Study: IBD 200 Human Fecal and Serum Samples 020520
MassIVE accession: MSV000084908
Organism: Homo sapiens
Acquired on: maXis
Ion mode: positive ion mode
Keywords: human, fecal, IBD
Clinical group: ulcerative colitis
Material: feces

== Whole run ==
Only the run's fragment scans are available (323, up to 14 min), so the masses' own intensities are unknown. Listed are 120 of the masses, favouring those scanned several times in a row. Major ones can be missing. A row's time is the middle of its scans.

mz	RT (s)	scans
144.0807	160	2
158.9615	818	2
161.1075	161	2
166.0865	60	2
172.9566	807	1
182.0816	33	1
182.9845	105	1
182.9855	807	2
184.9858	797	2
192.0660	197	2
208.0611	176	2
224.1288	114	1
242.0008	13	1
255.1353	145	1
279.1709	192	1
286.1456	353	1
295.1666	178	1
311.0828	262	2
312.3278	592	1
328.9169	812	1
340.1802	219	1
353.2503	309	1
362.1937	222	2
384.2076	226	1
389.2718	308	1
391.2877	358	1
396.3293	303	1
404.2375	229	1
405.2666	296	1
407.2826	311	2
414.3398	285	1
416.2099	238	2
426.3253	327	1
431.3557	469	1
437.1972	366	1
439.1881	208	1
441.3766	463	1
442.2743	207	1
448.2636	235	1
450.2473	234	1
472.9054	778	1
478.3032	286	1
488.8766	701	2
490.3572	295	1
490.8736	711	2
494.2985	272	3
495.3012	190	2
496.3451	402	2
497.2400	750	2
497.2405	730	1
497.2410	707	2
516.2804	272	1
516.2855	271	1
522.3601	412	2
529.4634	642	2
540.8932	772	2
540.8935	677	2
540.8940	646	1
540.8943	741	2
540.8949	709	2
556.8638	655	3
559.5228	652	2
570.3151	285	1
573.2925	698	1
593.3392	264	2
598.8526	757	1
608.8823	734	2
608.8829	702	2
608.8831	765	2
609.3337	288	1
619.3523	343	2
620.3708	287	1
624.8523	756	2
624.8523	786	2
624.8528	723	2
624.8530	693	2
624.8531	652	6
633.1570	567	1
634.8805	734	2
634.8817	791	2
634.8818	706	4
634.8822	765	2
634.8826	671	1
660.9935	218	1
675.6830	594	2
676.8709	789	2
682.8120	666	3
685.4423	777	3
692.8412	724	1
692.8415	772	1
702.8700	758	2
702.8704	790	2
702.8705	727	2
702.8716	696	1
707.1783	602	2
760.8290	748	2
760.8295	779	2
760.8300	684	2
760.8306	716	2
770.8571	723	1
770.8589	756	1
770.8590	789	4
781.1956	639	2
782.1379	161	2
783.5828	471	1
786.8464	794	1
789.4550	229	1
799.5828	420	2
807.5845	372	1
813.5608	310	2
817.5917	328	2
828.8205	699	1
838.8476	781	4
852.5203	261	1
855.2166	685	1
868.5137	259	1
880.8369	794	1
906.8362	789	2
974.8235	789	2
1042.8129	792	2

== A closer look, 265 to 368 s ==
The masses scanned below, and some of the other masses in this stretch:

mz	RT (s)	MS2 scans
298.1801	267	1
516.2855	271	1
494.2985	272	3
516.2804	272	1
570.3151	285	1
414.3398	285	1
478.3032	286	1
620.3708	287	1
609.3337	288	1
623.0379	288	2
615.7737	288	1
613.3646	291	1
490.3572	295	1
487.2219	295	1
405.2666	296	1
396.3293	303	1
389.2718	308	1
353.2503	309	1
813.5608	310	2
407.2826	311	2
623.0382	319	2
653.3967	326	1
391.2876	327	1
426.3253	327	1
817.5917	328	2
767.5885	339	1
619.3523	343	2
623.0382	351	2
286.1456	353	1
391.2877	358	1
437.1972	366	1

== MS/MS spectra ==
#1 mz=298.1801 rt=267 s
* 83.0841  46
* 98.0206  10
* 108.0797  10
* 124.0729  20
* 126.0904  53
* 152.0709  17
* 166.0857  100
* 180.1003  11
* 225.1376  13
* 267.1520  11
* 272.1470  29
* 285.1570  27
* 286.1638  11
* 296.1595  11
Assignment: Low-mass fragments fit 166.0857 C9H12NO2+, 126.0904 C7H12NO+, 108.0797 C7H10N+, 83.0841 C6H11+.

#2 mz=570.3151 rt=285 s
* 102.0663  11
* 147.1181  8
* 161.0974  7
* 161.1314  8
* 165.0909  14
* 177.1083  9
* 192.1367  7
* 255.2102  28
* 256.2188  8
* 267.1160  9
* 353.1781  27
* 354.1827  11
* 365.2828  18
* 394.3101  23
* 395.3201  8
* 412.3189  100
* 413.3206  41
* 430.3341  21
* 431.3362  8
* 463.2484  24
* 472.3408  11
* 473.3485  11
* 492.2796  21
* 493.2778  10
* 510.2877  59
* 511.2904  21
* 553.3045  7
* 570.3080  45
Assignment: Neutral losses: C2H4O2 to 510.2877. Low-mass fragments fit 161.1314 C12H17+.

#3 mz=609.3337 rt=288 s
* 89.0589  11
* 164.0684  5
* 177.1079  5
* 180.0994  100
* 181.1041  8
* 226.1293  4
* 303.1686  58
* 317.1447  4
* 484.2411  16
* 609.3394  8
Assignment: Ion C33H45N4O7+, likely [M+H]+ of C33H44N4O7; structure open. Estimated probability 0.85. Class: Tetrapyrroles and derivatives.
Peaks: 164.0684: C9H10NO2+ | 180.0994: C10H14NO2+ | 303.1686: C17H23N2O3+

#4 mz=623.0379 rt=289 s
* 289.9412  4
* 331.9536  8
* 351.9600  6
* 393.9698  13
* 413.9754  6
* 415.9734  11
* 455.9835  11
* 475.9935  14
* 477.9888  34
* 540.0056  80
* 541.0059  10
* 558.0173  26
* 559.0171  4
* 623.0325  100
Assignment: Likely inorganic or metal-containing ion. A better scan would help confirm this. Estimated probability 0.78.

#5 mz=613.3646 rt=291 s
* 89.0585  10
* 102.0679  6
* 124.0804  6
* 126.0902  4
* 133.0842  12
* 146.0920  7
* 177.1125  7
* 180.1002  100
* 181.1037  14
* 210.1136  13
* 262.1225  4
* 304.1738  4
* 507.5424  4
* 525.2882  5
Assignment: Ion formula probably C33H49N4O7+. A better scan would help confirm this. Estimated probability 0.69.
Peaks: 126.0902: C7H12NO+ | 180.1002: C10H14NO2+ | 210.1136: C14H14N2+• | 304.1738: C14H26NO6+ | 525.2882: C30H41N2O6+

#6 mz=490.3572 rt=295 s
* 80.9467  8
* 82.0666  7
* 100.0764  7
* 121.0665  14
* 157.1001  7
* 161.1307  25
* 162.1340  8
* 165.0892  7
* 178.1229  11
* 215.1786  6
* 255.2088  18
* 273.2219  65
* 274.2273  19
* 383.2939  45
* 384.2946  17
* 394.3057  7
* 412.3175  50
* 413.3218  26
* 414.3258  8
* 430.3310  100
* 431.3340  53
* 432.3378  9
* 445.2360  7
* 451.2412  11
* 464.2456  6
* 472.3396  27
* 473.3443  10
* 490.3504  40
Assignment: The ion is C29H48NO5+. A better scan would help confirm this.

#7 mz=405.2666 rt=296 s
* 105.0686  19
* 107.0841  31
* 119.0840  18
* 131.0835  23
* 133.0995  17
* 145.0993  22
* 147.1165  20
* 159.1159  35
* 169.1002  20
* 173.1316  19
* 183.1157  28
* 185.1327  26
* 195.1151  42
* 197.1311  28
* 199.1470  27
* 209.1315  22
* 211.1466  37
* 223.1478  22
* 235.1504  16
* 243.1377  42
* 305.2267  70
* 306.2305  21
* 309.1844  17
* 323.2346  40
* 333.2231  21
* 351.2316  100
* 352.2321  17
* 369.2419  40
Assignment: The ion is C24H37O5+.

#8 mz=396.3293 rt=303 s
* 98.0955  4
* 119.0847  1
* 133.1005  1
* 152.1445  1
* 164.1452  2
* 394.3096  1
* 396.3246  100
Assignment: Ion formula probably C27H42NO+. Estimated probability 0.77.
Chance of each structure: 0.16 CC1CCC2C(C)C3=C(CC4C5CCC6CC(=O)CCC6(C)C5CCC34C)N2C1 as [M+H]+ | 0.09 CC1CCC(C(C)C2CCC3C4CCC5=CC(=O)C=CC5(C)C4CCC23C)NC1 as [M+H]+ | 0.06 CC1CCC2C(C)C3C(CC4C5CCC6CC=CC(=O)C6(C)C5CCC43C)N2C1 as [M+H]+ | 0.03 Ebeiedinone, CC1CCC2C(C)C3CCC4C(CC5C4CC(=O)C4CC(O)CCC45C)C3CN2C1 as [M+H-H2O]+ | 0.66 none of these
Peaks: 98.0955: C6H12N+ | 119.0847: C9H11+ | 133.1005: C10H13+ | 396.3246: C27H42NO+ precursor

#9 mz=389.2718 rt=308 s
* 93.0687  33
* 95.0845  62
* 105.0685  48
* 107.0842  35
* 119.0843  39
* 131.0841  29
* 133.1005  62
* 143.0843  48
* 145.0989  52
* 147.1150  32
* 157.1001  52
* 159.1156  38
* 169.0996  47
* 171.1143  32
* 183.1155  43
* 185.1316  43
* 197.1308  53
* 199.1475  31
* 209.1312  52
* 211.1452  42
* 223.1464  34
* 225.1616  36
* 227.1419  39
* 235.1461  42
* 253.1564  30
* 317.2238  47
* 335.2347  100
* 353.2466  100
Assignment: The ion is C24H37O4+. Estimated probability 1.00. Class: Steroids and steroid derivatives.
Peaks: 93.0687: C7H9+ | 95.0845: C7H11+ | 105.0685: C8H9+ | 107.0842: C8H11+ | 119.0843: C9H11+ | 131.0841: C10H11+ | 133.1005: C10H13+ | 143.0843: C11H11+ | 145.0989: C11H13+ | 147.1150: C11H15+ | 157.1001: C12H13+ | 159.1156: C12H15+ | 169.0996: C13H13+ | 171.1143: C13H15+ | 183.1155: C14H15+ | 185.1316: C14H17+ | 197.1308: C15H17+ | 209.1312: C16H17+ | 211.1452: C16H19+ | 225.1616: C17H21+ | 227.1419: C16H19O+ | 317.2238: C24H29+ | 335.2347: C24H31O+

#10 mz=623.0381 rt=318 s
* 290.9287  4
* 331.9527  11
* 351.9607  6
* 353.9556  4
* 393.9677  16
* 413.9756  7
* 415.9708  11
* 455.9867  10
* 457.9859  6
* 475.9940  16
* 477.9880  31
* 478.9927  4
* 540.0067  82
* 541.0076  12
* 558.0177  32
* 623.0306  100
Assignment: Likely inorganic or metal-containing ion. A better scan would help confirm this. Estimated probability 0.78.

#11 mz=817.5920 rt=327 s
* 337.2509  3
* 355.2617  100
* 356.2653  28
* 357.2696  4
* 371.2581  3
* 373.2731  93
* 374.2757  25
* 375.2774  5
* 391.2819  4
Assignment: The ion is C48H81O10+. A better scan would help confirm this.

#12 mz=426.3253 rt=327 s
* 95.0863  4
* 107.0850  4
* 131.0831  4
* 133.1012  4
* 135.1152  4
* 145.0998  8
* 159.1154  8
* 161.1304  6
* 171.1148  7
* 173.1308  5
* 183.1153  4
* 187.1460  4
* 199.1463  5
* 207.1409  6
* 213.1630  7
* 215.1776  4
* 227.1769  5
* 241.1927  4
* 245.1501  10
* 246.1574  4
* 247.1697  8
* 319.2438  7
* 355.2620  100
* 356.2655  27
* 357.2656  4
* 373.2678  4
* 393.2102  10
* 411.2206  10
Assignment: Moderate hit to cholic acid, CC(CCC(=O)O)C1CCC2C3C(O)CC4CC(O)CCC4(C)C3CC(O)C12C; C24H40O5 as [M+NH4]+. The formula is firmer than the structure. Class: Lipids and lipid-like molecules / Steroids and steroid derivatives.
Peaks: 107.0850: C8H11+ | 135.1152: C10H15+ | 145.0998: C11H13+ | 159.1154: C12H15+ | 161.1304: C12H17+ | 171.1148: C13H15+ | 173.1308: C13H17+ | 183.1153: C14H15+ | 187.1460: C14H19+ | 199.1463: C15H19+ | 213.1630: C16H21+ | 215.1776: C16H23+ | 227.1769: C17H23+ | 319.2438: C17H35O5+ | 355.2620: C24H35O2+

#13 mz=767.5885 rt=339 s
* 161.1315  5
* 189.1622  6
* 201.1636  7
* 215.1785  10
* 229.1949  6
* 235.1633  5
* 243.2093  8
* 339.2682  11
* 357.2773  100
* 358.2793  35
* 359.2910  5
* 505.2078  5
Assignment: Ion C48H79O7+, likely [M+H]+ of C48H78O7; structure open. Estimated probability 0.87. Class: Steroids and steroid derivatives.
Chance of each structure for C48H78O7 [M+H]+: 0.12 CC(CCC(=O)OC1CCC2(C)C(C1)CC(O)C1C2CCC2(C)C(C(C)CCC(=O)O)CCC12)C1CCC2C3C(O)CC4CC(O)CCC4(C)C3CCC12C | 0.08 CC(CCC(=O)OC1CCC2(C)C(CCC3C2CC(O)C2(C)C(C(C)CCC(=O)O)CCC32)C1)C1CCC2C3CCC4CC(O)CCC4(C)C3CC(O)C12C | 0.03 CC(CCC(=O)O)C1CCC2C3C(O)CC4CC(OC(=O)CCC(C)C5CCC6C7CCC8CC(O)CCC8(C)C7CC(O)C56C)CCC4(C)C3CCC12C | 0.03 CC(CCC(=O)OC1CCC2(C)C(C1)CC(O)C1C2CCC2(C)C(C(C)CCC(=O)O)CCC12)C1CCC2C3CC(O)C4CC(O)CCC4(C)C3CCC12C | 0.03 CC(CCC(=O)OC1CC2CC(O)CCC2(C)C2CCC3(C)C(C(C)CCC(=O)O)CCC3C12)C1CCC2C3C(O)CC4CC(O)CCC4(C)C3CCC12C | 0.71 none of these
Peaks: 161.1315: C12H17+ | 189.1622: C14H21+ | 215.1785: C16H23+ | 243.2093: C18H27+ | 357.2773: C24H37O2+ | 359.2910: C24H39O2+

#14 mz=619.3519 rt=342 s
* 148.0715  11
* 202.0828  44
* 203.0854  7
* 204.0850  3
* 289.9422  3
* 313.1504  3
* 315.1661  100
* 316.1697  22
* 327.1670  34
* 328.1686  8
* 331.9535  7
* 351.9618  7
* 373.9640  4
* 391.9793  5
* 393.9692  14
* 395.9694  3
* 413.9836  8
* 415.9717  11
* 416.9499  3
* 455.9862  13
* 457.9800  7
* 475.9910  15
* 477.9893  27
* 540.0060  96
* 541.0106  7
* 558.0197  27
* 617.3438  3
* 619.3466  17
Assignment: Tentatively Stercobilinogen, CCC1C(=O)NC(Cc2[nH]c(Cc3[nH]c(CC4NC(=O)C(C)C4CC)c(C)c3CCC(=O)O)c(CCC(=O)O)c2C)C1C (C33H48N4O6, [M+Na]+).

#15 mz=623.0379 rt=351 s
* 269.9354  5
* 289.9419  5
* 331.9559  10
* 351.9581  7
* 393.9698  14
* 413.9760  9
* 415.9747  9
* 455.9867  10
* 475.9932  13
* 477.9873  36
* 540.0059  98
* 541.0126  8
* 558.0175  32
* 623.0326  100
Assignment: Likely inorganic or metal-containing ion. A better scan would help confirm this. Estimated probability 0.78.

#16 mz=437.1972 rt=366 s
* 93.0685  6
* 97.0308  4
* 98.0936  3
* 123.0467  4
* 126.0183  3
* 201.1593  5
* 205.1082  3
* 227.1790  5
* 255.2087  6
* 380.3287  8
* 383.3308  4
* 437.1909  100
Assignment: Ion formula probably C24H30NaO6+. A better scan would help confirm this.

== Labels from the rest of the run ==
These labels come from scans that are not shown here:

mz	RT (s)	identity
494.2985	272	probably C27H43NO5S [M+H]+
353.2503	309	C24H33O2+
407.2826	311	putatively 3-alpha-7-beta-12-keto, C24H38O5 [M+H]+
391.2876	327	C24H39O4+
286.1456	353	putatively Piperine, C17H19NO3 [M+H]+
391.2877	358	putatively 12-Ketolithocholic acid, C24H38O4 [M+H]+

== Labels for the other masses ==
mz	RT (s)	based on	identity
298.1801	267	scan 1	unknown
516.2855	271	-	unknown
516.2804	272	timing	probably [M+Na]+ of the molecule that gives 494.2985 (C27H43NO5S)
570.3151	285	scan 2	unknown
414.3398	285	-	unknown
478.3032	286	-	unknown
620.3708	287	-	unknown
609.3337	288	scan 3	probably C33H44N4O7 [M+H]+
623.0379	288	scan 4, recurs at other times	probably an inorganic or metal-containing ion (perhaps background, or a peak's tail)
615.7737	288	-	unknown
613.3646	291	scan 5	tentatively C33H49N4O7+
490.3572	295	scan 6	probably C29H48NO5+
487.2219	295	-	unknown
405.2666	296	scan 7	probably C24H37O5+
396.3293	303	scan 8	tentatively C27H42NO+
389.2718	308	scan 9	C24H37O4+
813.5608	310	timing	probably [2M+H]+ of the molecule that gives 407.2826 (putatively 3-alpha-7-beta-12-keto)
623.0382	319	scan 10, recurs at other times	probably an inorganic or metal-containing ion (perhaps background, or a peak's tail)
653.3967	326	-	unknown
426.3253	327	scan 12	tentatively cholic acid or an isomer, C24H40O5 [M+NH4]+
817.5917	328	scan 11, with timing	probably [2M+H]+ of the molecule that gives 426.3253 (tentatively cholic acid or an isomer)
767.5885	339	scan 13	probably C48H78O7 [M+H]+
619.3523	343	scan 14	tentatively Stercobilinogen, C33H48N4O6 [M+Na]+
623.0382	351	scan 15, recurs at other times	probably an inorganic or metal-containing ion (perhaps background, or a peak's tail)
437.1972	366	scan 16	tentatively C24H30NaO6+

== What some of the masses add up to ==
- At 272 s, 2 masses probably come from one molecule, C27H43NO5S: 494.2985 [M+H]+ and 516.2804 [M+Na]+.
- At 311 s, 2 masses probably come from one molecule, putatively 3-alpha-7-beta-12-keto (C24H38O5): 407.2826 [M+H]+ and 813.5608 [2M+H]+.
- At 327 s, 2 masses probably come from one molecule, tentatively cholic acid or an isomer (C24H40O5): 426.3253 [M+NH4]+ and 817.5917 [2M+H]+.